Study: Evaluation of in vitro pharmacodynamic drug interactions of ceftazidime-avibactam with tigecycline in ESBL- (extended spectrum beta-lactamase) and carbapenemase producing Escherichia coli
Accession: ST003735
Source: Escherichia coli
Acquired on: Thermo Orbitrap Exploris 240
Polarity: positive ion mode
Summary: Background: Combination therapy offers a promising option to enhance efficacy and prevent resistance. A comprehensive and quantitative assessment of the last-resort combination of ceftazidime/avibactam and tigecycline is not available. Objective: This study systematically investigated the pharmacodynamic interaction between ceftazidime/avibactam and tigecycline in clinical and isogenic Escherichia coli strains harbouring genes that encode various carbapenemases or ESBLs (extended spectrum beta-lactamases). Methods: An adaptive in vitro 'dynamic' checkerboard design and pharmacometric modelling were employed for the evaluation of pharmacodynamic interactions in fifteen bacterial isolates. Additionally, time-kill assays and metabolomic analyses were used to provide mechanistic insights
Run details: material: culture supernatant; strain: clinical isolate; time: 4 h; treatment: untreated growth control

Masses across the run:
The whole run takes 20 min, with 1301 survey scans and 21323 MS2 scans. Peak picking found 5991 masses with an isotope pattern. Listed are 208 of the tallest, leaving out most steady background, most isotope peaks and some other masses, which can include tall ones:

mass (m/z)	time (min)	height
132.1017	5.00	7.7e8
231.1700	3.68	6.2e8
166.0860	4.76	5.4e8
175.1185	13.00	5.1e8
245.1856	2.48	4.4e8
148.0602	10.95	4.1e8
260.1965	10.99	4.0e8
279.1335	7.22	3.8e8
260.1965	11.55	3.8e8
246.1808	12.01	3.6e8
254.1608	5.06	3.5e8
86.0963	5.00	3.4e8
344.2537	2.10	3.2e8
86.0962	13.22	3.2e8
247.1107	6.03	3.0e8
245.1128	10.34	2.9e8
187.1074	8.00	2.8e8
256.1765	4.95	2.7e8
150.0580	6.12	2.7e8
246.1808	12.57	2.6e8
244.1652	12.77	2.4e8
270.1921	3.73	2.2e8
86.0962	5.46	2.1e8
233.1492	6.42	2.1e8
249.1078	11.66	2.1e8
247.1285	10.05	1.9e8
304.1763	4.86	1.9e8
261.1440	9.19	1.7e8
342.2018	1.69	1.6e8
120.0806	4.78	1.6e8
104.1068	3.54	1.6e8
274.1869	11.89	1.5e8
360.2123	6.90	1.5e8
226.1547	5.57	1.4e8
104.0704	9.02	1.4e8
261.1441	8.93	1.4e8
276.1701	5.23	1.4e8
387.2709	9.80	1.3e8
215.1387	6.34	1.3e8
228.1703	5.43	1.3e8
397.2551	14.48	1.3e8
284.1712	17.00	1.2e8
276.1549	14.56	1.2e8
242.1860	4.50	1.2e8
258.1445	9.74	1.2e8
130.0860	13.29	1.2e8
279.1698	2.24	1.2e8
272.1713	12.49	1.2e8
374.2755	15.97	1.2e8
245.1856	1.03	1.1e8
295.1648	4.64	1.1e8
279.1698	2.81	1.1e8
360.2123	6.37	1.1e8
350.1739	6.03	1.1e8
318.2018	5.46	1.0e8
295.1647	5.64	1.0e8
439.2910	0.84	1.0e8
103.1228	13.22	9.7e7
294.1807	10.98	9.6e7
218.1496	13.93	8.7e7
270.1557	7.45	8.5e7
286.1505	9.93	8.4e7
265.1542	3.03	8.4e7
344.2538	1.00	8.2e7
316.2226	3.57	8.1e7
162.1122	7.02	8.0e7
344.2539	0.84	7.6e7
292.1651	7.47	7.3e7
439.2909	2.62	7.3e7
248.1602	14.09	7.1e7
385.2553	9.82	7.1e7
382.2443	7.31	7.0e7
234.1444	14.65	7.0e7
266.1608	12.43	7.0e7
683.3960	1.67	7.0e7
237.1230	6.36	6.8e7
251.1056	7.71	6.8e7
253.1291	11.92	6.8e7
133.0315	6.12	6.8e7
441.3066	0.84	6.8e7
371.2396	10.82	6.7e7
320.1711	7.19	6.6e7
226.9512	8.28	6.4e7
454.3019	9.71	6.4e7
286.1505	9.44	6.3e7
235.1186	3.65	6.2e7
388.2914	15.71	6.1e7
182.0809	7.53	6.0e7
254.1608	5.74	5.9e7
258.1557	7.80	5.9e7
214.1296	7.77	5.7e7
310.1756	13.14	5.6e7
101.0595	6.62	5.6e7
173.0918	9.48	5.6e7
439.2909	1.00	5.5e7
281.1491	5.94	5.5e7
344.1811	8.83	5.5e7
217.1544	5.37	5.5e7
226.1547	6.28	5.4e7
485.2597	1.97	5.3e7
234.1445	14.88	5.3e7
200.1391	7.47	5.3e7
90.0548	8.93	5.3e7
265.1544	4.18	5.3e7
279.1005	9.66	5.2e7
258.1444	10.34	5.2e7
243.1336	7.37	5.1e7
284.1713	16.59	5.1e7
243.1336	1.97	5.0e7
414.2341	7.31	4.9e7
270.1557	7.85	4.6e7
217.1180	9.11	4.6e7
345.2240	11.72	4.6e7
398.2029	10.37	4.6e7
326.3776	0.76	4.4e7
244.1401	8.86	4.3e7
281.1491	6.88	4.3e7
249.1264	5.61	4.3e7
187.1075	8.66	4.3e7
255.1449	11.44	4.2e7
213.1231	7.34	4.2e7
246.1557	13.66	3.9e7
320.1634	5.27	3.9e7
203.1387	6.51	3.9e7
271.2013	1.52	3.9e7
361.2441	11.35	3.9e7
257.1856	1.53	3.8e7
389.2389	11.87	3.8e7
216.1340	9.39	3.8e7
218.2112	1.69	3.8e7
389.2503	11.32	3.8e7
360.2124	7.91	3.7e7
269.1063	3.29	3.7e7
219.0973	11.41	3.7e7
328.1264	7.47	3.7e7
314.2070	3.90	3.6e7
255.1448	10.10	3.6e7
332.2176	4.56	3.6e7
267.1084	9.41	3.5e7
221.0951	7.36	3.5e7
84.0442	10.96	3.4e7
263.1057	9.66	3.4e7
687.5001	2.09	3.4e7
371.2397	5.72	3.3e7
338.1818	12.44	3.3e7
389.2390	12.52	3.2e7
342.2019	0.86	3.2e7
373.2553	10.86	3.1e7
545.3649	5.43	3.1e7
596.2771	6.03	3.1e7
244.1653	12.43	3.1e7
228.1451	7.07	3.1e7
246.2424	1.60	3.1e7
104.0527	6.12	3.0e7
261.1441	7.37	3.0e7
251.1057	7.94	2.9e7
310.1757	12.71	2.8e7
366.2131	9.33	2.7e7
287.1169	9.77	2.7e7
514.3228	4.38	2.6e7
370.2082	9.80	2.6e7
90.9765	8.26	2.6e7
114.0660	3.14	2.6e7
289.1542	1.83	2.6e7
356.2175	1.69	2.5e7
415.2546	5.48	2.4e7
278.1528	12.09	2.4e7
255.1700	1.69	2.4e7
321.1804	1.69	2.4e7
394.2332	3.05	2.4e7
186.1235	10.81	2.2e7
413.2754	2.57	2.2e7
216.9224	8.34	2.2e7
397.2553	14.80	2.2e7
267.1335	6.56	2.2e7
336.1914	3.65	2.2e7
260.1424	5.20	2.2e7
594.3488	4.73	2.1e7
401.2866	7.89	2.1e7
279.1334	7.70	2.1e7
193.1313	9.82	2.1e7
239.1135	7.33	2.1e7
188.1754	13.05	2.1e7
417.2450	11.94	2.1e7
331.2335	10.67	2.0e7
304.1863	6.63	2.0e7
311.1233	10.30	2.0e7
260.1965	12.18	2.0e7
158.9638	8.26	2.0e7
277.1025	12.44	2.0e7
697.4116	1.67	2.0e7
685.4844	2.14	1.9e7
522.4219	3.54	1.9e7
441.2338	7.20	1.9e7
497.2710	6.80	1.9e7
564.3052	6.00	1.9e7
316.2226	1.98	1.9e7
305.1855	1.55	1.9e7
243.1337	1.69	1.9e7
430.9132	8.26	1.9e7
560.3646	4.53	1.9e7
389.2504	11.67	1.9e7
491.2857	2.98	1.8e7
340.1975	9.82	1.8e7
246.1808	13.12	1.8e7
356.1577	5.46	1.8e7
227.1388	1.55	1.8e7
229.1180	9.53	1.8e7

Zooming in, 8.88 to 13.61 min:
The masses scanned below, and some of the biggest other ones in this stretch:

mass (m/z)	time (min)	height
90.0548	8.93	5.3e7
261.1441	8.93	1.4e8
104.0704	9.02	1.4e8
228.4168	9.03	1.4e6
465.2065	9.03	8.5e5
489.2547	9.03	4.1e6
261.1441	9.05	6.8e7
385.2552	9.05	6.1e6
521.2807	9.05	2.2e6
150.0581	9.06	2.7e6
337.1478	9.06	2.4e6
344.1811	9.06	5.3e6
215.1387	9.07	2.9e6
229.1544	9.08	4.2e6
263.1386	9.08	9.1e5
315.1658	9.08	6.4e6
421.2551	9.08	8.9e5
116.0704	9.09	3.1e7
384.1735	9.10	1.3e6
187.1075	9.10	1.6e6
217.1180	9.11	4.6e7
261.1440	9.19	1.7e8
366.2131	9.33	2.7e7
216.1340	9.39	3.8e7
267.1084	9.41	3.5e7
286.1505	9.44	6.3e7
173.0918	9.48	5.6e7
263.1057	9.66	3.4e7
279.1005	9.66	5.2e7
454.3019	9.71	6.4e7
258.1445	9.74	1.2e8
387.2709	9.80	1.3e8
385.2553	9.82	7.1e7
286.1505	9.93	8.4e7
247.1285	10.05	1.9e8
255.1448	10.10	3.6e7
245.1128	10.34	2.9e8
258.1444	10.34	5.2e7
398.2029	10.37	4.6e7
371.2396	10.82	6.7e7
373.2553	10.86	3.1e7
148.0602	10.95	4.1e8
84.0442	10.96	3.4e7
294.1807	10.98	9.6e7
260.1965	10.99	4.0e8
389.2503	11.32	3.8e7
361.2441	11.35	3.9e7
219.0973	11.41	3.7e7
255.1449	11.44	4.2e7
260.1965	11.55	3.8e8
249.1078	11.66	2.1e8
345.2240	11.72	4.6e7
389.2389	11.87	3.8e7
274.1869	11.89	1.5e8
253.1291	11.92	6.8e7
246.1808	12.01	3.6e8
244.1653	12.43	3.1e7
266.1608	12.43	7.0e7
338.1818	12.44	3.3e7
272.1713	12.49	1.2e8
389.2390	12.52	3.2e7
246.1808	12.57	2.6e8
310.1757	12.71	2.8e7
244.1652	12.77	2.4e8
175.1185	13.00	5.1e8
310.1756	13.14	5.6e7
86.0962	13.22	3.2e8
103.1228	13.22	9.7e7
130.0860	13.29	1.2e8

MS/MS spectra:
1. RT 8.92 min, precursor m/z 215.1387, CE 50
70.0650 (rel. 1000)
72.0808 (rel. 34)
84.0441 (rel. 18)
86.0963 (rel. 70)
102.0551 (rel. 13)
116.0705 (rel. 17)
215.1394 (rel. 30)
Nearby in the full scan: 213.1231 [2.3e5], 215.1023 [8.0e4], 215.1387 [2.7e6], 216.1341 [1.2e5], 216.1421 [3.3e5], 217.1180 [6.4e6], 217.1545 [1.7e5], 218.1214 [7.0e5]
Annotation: Composition C10H19N2O3+; not identified further. (p = 1.00). Class: Carboxylic acids and derivatives.
Peak formulas, by exact mass: 70.0650 C4H8N+; 86.0963 C5H12N+; 215.1394 precursor

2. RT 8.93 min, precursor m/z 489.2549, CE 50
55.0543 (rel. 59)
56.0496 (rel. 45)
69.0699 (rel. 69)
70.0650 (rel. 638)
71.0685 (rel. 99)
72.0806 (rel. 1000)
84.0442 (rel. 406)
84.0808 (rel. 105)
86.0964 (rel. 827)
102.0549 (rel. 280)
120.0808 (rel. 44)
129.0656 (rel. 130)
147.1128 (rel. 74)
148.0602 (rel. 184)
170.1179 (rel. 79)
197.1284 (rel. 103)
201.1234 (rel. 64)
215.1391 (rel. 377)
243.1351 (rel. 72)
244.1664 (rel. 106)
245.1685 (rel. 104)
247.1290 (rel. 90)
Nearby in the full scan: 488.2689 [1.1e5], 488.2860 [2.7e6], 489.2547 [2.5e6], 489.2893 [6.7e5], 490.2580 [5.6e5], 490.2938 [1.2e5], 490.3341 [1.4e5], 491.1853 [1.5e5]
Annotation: Composition C21H37N4O9+; not identified further. (p = 1.00). Class: Polypeptides.
Peak formulas, by exact mass: 55.0543 C4H7+; 56.0496 C3H6N+; 69.0699 C5H9+; 70.0650 C4H8N+; 72.0806 C4H10N+; 84.0442 C4H6NO+; 84.0808 C5H10N+; 86.0964 C5H12N+; 102.0549 C4H8NO2+; 120.0808 C8H10N+; 129.0656 C5H9N2O2+; 147.1128 C6H15N2O2+; 148.0602 C5H10NO4+; 170.1179 C9H16NO2+; 197.1284 C10H17N2O2+; 201.1234 C9H17N2O3+; 215.1391 C10H19N2O3+; 247.1290 C10H19N2O5+

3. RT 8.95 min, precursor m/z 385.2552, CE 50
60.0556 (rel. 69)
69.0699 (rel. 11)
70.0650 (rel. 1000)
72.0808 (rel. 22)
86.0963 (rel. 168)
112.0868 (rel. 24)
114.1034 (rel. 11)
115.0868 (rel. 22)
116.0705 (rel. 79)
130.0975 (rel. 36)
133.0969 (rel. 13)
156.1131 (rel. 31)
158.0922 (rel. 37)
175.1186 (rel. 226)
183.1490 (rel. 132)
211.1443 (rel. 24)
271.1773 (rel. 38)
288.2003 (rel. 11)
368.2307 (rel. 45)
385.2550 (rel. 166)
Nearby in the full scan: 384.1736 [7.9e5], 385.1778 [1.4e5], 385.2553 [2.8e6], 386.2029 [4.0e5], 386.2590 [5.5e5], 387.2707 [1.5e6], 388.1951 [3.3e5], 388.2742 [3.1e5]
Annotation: C17H33N6O4+; most likely C17H32N6O4 as [M+H]+. No structure assigned. (p = 1.00). Class: Polypeptides.
Possible structures for C17H32N6O4 [M+H]+ (probability): 34% prolylisoleucylarginine, CCC(C)C(NC(=O)C1CCCN1)C(=O)NC(CCCN=C(N)N)C(=O)O; 5% Pro-Leu-Arg, CC(C)CC(NC(=O)C1CCCN1)C(=O)NC(CCCN=C(N)N)C(=O)O; 61% not listed
Peak formulas, by exact mass: 70.0650 C4H8N+; 86.0963 C5H12N+; 116.0705 C5H10NO2+; 175.1186 C6H15N4O2+; 183.1490 C10H19N2O+; 385.2550 precursor

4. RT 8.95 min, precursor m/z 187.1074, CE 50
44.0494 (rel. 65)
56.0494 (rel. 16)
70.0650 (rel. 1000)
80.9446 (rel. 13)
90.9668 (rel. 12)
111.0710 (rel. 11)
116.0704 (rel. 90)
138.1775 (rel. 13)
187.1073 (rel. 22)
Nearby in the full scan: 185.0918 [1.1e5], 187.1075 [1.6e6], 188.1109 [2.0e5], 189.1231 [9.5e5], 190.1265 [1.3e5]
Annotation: Composition C8H15N2O3+; not identified further. (p = 1.00). Class: Carboxylic acids and derivatives. Possibly formed in the source.
Peak formulas, by exact mass: 44.0494 C2H6N+; 70.0650 C4H8N+; 116.0704 C5H10NO2+ (C3H5NO lost); 187.1073 precursor

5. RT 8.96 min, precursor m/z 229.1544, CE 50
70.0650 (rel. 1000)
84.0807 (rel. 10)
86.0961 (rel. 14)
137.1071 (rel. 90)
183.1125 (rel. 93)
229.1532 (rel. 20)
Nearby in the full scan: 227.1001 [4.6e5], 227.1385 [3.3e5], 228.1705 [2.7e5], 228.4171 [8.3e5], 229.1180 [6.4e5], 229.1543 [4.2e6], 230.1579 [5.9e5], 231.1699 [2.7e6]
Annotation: Composition C11H21N2O3+; not identified further. (p = 1.00). Class: Carboxylic acids and derivatives. Possibly formed in the source.
Peak formulas, by exact mass: 70.0650 C4H8N+; 137.1071 C8H13N2+ (C3H8O3 lost); 183.1125 C9H15N2O2+ (C2H6O lost); 229.1532 precursor

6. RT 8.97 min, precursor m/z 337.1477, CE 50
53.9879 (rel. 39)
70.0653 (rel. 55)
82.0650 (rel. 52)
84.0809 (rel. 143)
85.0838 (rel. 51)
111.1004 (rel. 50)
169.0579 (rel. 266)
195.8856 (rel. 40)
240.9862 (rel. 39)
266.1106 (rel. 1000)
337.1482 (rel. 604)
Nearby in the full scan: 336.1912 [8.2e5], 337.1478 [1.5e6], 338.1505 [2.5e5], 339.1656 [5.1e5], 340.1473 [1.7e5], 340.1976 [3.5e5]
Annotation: C13H22N4NaO5+; most likely C13H22N4O5 as [M+Na]+. No structure assigned. (p = 0.98). Class: Polypeptides.
Possible structures for C13H22N4O5 [M+Na]+ (probability): 22% CC(NC(=O)C1CCCN1C(=O)C(C)NC(=O)CN)C(=O)O; 4% CC(N)C(=O)NCC(=O)N1CCCC1C(=O)NC(C)C(=O)O (in silico); 74% not listed
Peak formulas, by exact mass: 70.0653 C4H8N+; 82.0650 C5H8N+; 84.0809 C5H10N+; 169.0579 C5H10N2NaO3+; 266.1106 C10H17N3NaO4+ (C3H5NO lost); 337.1482 precursor

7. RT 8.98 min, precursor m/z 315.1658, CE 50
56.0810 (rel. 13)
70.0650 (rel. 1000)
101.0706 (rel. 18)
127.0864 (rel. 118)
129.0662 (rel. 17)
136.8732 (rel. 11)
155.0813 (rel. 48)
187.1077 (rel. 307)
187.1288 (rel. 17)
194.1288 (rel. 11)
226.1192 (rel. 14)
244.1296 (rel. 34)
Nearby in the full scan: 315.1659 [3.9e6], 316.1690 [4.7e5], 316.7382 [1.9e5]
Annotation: Appears at about the same time as scan 6, and the two masses fit one molecule, C13H22N4O5, as [M+Na]+ there and [M+H]+ here. The ion is then C13H23N4O5+.
Possible structures for C13H22N4O5 [M+H]+ (probability): 21% CC(N)C(=O)NCC(=O)N1CCCC1C(=O)NC(C)C(=O)O (in silico); 79% not listed
Peak formulas, by exact mass: 70.0650 C4H8N+; 127.0864 C6H11N2O+; 155.0813 C7H11N2O2+; 187.1077 C8H15N2O3+

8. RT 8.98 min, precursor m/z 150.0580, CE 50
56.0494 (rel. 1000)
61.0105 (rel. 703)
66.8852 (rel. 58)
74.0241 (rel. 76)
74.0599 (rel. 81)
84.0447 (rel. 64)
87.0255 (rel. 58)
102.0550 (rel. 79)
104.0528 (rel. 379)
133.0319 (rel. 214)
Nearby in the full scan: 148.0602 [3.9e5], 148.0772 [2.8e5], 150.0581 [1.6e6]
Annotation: C5H11NO2S, seen as [M+H]+. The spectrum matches Methionine, CSCCC(N)C(=O)O (MSI level 2). Belongs to Organic acids and derivatives / Carboxylic acids and derivatives.
Peak formulas, by exact mass: 56.0494 C3H6N+ (C2H6O2S lost); 61.0105 C2H5S+ (C3H7NO2 lost); 74.0241 C2H4NO2+ (C3H8S lost); 74.0599 C3H8NO+ (C2H4OS lost); 84.0447 C4H6NO+; 87.0255 C4H7S+ (CH5NO2 lost); 102.0550 C4H8NO2+ (CH4S lost); 104.0528 C4H10NS+ (CH2O2 lost); 133.0319 C5H9O2S+ (NH3 lost)

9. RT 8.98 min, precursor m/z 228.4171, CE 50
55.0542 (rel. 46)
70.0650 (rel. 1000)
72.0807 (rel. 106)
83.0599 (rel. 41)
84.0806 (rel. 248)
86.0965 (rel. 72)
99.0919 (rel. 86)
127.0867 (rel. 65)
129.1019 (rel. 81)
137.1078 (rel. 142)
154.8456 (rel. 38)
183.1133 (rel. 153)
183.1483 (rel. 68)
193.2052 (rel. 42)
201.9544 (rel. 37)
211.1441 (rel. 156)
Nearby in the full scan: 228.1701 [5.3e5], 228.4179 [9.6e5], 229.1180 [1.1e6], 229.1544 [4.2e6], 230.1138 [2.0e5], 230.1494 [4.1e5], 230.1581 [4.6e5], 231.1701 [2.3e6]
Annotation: No formula scored well. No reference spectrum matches.

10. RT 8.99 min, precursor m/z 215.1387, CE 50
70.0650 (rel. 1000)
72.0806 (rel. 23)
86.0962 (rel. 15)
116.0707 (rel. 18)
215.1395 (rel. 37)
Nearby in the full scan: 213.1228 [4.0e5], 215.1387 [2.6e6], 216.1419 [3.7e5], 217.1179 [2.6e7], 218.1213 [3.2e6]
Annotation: Likely H-Pro-Val-OH, CC(C)C(NC(=O)C1CCCN1)C(=O)O or a close isomer (C10H18N2O3, [M+H]+). (p = 0.78). Class: Carboxylic acids and derivatives.
Peak formulas, by exact mass: 70.0650 C4H8N+; 215.1395 precursor

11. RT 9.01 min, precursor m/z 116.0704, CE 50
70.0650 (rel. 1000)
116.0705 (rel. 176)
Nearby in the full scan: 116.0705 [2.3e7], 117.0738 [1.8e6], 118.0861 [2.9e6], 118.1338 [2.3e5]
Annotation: C5H10NO2+; most likely C5H9NO2 as [M+H]+. No structure assigned. (p = 0.81). Class: Carboxylic acids and derivatives. A better scan would help confirm this.
Possible structures for C5H9NO2 [M+H]+ (probability): 33% Proline, O=C(O)C1CCCN1; 67% not listed
Peak formulas, by exact mass: 70.0650 C4H8N+ (CH2O2 lost); 116.0705 precursor

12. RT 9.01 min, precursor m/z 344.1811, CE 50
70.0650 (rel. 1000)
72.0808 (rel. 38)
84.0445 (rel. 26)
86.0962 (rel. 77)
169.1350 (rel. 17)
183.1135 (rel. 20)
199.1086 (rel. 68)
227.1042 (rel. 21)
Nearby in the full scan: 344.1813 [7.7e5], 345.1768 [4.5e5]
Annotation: [M+H]+ of C15H25N3O6; a weak lead is Pro-Glu-Val, CC(C)C(NC(=O)C(CCC(=O)O)NC(=O)C1CCCN1)C(=O)O or something close to it. (p = 0.53).
Possible structures for C15H25N3O6 [M+H]+ (probability): 45% Pro-Glu-Val, CC(C)C(NC(=O)C(CCC(=O)O)NC(=O)C1CCCN1)C(=O)O; 55% not listed
Peak formulas, by exact mass: 70.0650 C4H8N+; 86.0962 C5H12N+

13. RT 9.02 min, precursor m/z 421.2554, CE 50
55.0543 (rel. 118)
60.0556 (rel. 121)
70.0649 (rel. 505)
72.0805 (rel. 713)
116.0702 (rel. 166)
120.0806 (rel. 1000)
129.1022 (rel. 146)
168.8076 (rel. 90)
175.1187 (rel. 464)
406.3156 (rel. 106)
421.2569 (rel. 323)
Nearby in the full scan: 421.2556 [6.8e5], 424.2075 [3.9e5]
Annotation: [M+H]+ of C20H32N6O4; a weak lead is Val-Phe-Arg, CC(C)C(N)C(=O)NC(Cc1ccccc1)C(=O)NC(CCCN=C(N)N)C(=O)O or something close to it. (p = 0.69). Class: Polypeptides.
Peak formulas, by exact mass: 55.0543 C4H7+; 70.0649 C4H8N+; 72.0805 C4H10N+; 116.0702 C5H10NO2+; 120.0806 C8H10N+; 129.1022 C6H13N2O+; 175.1187 C6H15N4O2+; 421.2569 precursor

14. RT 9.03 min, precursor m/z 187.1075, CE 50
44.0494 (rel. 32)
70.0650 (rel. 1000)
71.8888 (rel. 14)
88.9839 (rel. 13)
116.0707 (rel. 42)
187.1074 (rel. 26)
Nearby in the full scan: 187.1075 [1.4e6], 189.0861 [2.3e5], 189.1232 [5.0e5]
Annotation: [M+H]+ of C8H14N2O3; a weak lead is Alanyl-proline, CC(N)C(=O)N1CCCC1C(=O)O or something close to it. (p = 0.62). Class: Carboxylic acids and derivatives.
Peak formulas, by exact mass: 70.0650 C4H8N+; 116.0707 C5H10NO2+ (C3H5NO lost); 187.1074 precursor

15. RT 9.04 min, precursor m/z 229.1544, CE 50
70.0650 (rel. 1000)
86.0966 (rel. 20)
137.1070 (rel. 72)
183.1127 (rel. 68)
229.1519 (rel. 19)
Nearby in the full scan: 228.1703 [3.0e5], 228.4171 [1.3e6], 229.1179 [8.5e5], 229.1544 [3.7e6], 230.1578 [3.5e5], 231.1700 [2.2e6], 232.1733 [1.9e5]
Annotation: [M+H]+ of C11H20N2O3; a weak lead is Pro-ile, CCC(C)C(NC(=O)C1CCCN1)C(=O)O or something close to it. (p = 0.56). Class: Carboxylic acids and derivatives.
Possible structures for C11H20N2O3 [M+H]+ (probability): 42% Pro-ile, CCC(C)C(NC(=O)C1CCCN1)C(=O)O; 58% not listed
Peak formulas, by exact mass: 70.0650 C4H8N+; 137.1070 C8H13N2+ (C3H8O3 lost); 183.1127 C9H15N2O2+ (C2H6O lost); 229.1519 precursor

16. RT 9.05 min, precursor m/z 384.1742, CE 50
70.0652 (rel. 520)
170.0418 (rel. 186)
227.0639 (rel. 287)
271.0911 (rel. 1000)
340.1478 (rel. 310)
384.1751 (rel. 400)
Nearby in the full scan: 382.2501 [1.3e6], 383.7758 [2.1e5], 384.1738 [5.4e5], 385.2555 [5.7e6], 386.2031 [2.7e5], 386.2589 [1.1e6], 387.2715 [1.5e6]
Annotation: C15H27N3NaO7+; most likely C15H27N3O7 as [M+Na]+. No structure assigned. (p = 0.92).
Peak formulas, by exact mass: 70.0652 C4H8N+; 170.0418 C5H9NNaO4+; 227.0639 C7H12N2NaO5+; 340.1478 C13H23N3NaO6+ (C2H4O lost); 384.1751 precursor

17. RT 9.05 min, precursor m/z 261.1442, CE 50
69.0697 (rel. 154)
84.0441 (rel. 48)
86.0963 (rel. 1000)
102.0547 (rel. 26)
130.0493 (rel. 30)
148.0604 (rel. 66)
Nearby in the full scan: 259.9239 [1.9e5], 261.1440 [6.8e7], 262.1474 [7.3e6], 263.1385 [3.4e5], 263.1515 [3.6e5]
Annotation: Level 3: C11H20N2O5 | [M+H]+ | Leu-Glu or isomer | C(N)(CC(C)C)C(=O)NC(CCC(=O)O)C(=O)O The isomer Isoleucylglutamate (CCC(C)C(N)C(=O)NC(CCC(=O)O)C(=O)O) fits about as well. Class: Organic acids and derivatives > Carboxylic acids and derivatives.
Peak formulas, by exact mass: 69.0697 C5H9+; 84.0441 C4H6NO+; 86.0963 C5H12N+; 102.0547 C4H8NO2+; 130.0493 C5H8NO3+; 148.0604 C5H10NO4+

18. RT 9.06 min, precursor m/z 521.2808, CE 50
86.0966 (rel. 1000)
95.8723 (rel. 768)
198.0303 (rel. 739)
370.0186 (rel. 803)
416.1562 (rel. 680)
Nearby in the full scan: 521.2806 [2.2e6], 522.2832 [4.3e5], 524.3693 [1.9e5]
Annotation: Elutes with scan 17, and the two masses fit one molecule, C11H20N2O5, as [M+H]+ there and [2M+H]+ here. That would make the ion C22H41N4O10+.

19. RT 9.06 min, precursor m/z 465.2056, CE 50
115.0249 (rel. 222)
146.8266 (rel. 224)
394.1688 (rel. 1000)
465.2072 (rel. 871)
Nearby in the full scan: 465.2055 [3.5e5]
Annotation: C18H30N6NaO7+; most likely C18H30N6O7 as [M+Na]+. No structure assigned. (p = 0.78). Class: Polypeptides. This ion alone may not settle the call.
Peak formulas, by exact mass: 394.1688 C15H25N5NaO6+ (C3H5NO lost); 465.2072 precursor

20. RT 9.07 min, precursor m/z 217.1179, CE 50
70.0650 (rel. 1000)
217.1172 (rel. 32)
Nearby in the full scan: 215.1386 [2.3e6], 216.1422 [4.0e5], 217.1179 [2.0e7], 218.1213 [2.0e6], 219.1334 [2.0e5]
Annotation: C9H17N2O4+; most likely C9H16N2O4 as [M+H]+. No structure assigned. (p = 0.93). Class: Carboxylic acids and derivatives. A better scan would help confirm this.
Possible structures for C9H16N2O4 [M+H]+ (probability): 40% prolylthreonine, CC(O)C(NC(=O)C1CCCN1)C(=O)O; 60% not listed
Peak formulas, by exact mass: 70.0650 C4H8N+; 217.1172 precursor

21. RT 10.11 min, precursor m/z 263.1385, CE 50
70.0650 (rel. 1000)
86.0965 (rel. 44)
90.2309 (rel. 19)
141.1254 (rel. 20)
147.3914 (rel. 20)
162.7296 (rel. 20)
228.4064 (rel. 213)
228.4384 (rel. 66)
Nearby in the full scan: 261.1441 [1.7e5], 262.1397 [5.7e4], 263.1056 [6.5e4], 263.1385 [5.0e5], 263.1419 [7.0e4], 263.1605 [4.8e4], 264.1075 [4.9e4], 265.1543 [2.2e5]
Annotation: Tentative composition C14H19N2O3+. Possibly formed in the source. (p = 0.61).
Peak formulas, by exact mass: 70.0650 C4H8N+; 86.0965 C5H12N+

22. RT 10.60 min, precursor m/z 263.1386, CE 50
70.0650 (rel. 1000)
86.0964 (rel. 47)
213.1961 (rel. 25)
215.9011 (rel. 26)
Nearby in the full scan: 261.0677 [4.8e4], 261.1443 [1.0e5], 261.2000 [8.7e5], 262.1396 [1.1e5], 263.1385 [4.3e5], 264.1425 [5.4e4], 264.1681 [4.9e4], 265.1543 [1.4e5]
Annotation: Tentative composition C14H19N2O3+. Possibly formed in the source. (p = 0.71).
Peak formulas, by exact mass: 70.0650 C4H8N+; 86.0964 C5H12N+

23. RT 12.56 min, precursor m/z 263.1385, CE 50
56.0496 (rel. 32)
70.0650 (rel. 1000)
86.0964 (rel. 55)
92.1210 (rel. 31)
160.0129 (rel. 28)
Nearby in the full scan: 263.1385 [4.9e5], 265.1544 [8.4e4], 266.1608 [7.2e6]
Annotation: Tentative composition C14H19N2O3+. Possibly formed in the source. (p = 0.80).
Peak formulas, by exact mass: 70.0650 C4H8N+; 86.0964 C5H12N+

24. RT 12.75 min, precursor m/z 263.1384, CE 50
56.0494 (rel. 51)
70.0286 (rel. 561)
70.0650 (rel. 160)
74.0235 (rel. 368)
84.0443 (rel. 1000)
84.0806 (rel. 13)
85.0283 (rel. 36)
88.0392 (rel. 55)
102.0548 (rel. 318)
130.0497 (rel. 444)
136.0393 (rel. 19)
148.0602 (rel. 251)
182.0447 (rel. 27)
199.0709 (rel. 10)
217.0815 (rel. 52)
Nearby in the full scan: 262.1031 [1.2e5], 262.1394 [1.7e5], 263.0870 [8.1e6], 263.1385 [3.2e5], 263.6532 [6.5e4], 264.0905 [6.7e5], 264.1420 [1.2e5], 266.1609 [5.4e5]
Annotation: Fragments with one fitting formula: 130.0497 C5H8NO3+, 102.0548 C4H8NO2+, 88.0392 C3H6NO2+, 84.0443 C4H6NO+, 74.0235 C2H4NO2+, 70.0650 C4H8N+, 70.0286 C3H4NO+, 56.0494 C3H6N+. No formula scored well. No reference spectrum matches. The spectrum may be mixed.

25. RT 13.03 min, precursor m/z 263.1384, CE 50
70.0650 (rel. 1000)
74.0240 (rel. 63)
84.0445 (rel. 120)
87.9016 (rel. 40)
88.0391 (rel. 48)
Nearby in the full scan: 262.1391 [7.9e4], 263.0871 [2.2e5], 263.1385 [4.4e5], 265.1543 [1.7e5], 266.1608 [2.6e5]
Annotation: Tentative composition C14H19N2O3+. (p = 0.51).
Possible structures for C14H18N2O3 [M+H]+ (probability): 15% Prolylyphenylalanine, O=C(O)C(Cc1ccccc1)NC(=O)C1CCCN1; 85% not listed
Peak formulas, by exact mass: 70.0650 C4H8N+; 74.0240 C2H4NO2+; 84.0445 C4H6NO+; 88.0391 C3H6NO2+

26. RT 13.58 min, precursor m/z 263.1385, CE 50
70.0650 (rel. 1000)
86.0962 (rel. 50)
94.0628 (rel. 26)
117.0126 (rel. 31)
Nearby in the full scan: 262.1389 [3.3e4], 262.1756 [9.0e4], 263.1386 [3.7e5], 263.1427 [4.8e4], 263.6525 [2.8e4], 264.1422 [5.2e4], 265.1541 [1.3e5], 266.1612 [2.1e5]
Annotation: Tentative composition C14H19N2O3+. (p = 0.52).
Possible structures for C14H18N2O3 [M+H]+ (probability): 29% Prolylyphenylalanine, O=C(O)C(Cc1ccccc1)NC(=O)C1CCCN1; 71% not listed
Peak formulas, by exact mass: 70.0650 C4H8N+; 86.0962 C5H12N+

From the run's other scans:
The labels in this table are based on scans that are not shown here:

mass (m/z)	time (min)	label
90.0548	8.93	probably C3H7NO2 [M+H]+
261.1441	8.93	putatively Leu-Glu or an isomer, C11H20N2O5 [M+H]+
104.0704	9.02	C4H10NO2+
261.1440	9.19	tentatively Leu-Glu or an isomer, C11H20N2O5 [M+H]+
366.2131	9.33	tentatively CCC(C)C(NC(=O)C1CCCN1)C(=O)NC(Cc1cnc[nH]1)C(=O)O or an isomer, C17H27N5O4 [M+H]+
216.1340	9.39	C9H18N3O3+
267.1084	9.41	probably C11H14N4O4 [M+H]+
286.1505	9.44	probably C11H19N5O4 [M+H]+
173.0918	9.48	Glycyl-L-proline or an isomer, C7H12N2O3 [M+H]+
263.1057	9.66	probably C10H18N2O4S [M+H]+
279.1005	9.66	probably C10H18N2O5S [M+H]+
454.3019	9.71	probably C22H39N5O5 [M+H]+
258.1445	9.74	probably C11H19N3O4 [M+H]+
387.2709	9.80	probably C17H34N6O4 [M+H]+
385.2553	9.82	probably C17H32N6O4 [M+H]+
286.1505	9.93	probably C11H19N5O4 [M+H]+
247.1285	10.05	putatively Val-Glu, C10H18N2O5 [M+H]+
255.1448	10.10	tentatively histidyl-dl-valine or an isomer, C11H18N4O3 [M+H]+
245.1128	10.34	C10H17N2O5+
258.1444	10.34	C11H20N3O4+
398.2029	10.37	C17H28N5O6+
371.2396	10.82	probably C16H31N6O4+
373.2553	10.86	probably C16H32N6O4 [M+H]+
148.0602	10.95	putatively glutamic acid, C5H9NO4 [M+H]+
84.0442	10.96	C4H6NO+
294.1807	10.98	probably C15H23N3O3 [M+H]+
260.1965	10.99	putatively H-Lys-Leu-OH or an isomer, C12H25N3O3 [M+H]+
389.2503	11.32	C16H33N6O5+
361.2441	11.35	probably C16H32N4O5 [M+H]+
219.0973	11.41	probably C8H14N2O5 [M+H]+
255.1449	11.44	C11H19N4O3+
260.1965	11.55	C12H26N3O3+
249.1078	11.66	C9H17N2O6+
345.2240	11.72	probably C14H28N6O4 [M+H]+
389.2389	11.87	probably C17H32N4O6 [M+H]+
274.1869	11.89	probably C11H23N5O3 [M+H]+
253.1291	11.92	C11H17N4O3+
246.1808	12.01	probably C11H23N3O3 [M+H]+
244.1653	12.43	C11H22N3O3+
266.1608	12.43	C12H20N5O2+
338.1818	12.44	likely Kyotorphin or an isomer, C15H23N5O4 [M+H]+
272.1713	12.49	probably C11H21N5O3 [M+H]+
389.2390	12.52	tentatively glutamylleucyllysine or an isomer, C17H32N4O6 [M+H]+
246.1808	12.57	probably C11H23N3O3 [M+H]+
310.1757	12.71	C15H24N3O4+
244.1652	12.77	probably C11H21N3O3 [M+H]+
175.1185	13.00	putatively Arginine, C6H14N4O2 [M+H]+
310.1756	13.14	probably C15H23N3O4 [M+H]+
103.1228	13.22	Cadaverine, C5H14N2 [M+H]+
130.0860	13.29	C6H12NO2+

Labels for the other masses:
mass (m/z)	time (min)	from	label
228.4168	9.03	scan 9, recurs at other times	unknown (perhaps background, or a peak's tail)
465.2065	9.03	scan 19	probably C18H30N6O7 [M+Na]+
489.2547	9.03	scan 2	C21H37N4O9+
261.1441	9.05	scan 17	tentatively Leu-Glu or an isomer, C11H20N2O5 [M+H]+
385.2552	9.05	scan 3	probably C17H32N6O4 [M+H]+
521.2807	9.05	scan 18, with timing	probably [2M+H]+ of the molecule that gives 261.1441 (tentatively Leu-Glu or an isomer)
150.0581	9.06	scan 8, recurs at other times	putatively Methionine, C5H11NO2S [M+H]+ (perhaps background, or a peak's tail)
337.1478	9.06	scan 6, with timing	probably [M+Na]+ of the molecule that gives 315.1658 (C13H22N4O5)
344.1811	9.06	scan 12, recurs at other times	tentatively Pro-Glu-Val or an isomer, C15H25N3O6 [M+H]+ (perhaps background, or a peak's tail)
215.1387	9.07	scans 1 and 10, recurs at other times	likely H-Pro-Val-OH or an isomer, C10H18N2O3 [M+H]+ (perhaps background, or a peak's tail)
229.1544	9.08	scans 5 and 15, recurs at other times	tentatively Pro-ile or an isomer, C11H20N2O3 [M+H]+ (perhaps background, or a peak's tail)
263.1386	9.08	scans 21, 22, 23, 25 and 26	tentatively C14H19N2O3+
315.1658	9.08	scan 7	probably C13H22N4O5 [M+H]+
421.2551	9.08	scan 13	tentatively Val-Phe-Arg or an isomer, C20H32N6O4 [M+H]+
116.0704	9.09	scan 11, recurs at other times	probably C5H9NO2 [M+H]+ (perhaps background, or a peak's tail)
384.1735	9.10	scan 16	probably C15H27N3O7 [M+Na]+
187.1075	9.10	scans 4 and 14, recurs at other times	tentatively Alanyl-proline or an isomer, C8H14N2O3 [M+H]+ (perhaps background, or a peak's tail)
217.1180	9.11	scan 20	probably C9H16N2O4 [M+H]+
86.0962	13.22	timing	probably [M+H-NH3]+ of the molecule that gives 103.1228 (Cadaverine)

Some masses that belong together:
- At 9.05 min, 2 masses probably come from one molecule, tentatively Leu-Glu or an isomer (C11H20N2O5): 261.1441 [M+H]+ and 521.2807 [2M+H]+.
- At 9.08 min, 2 masses probably come from one molecule, C13H22N4O5: 315.1658 [M+H]+ and 337.1478 [M+Na]+.
- At 13.22 min, 2 masses probably come from one molecule, Cadaverine (C5H14N2): 103.1228 [M+H]+ and 86.0962 [M+H-NH3]+.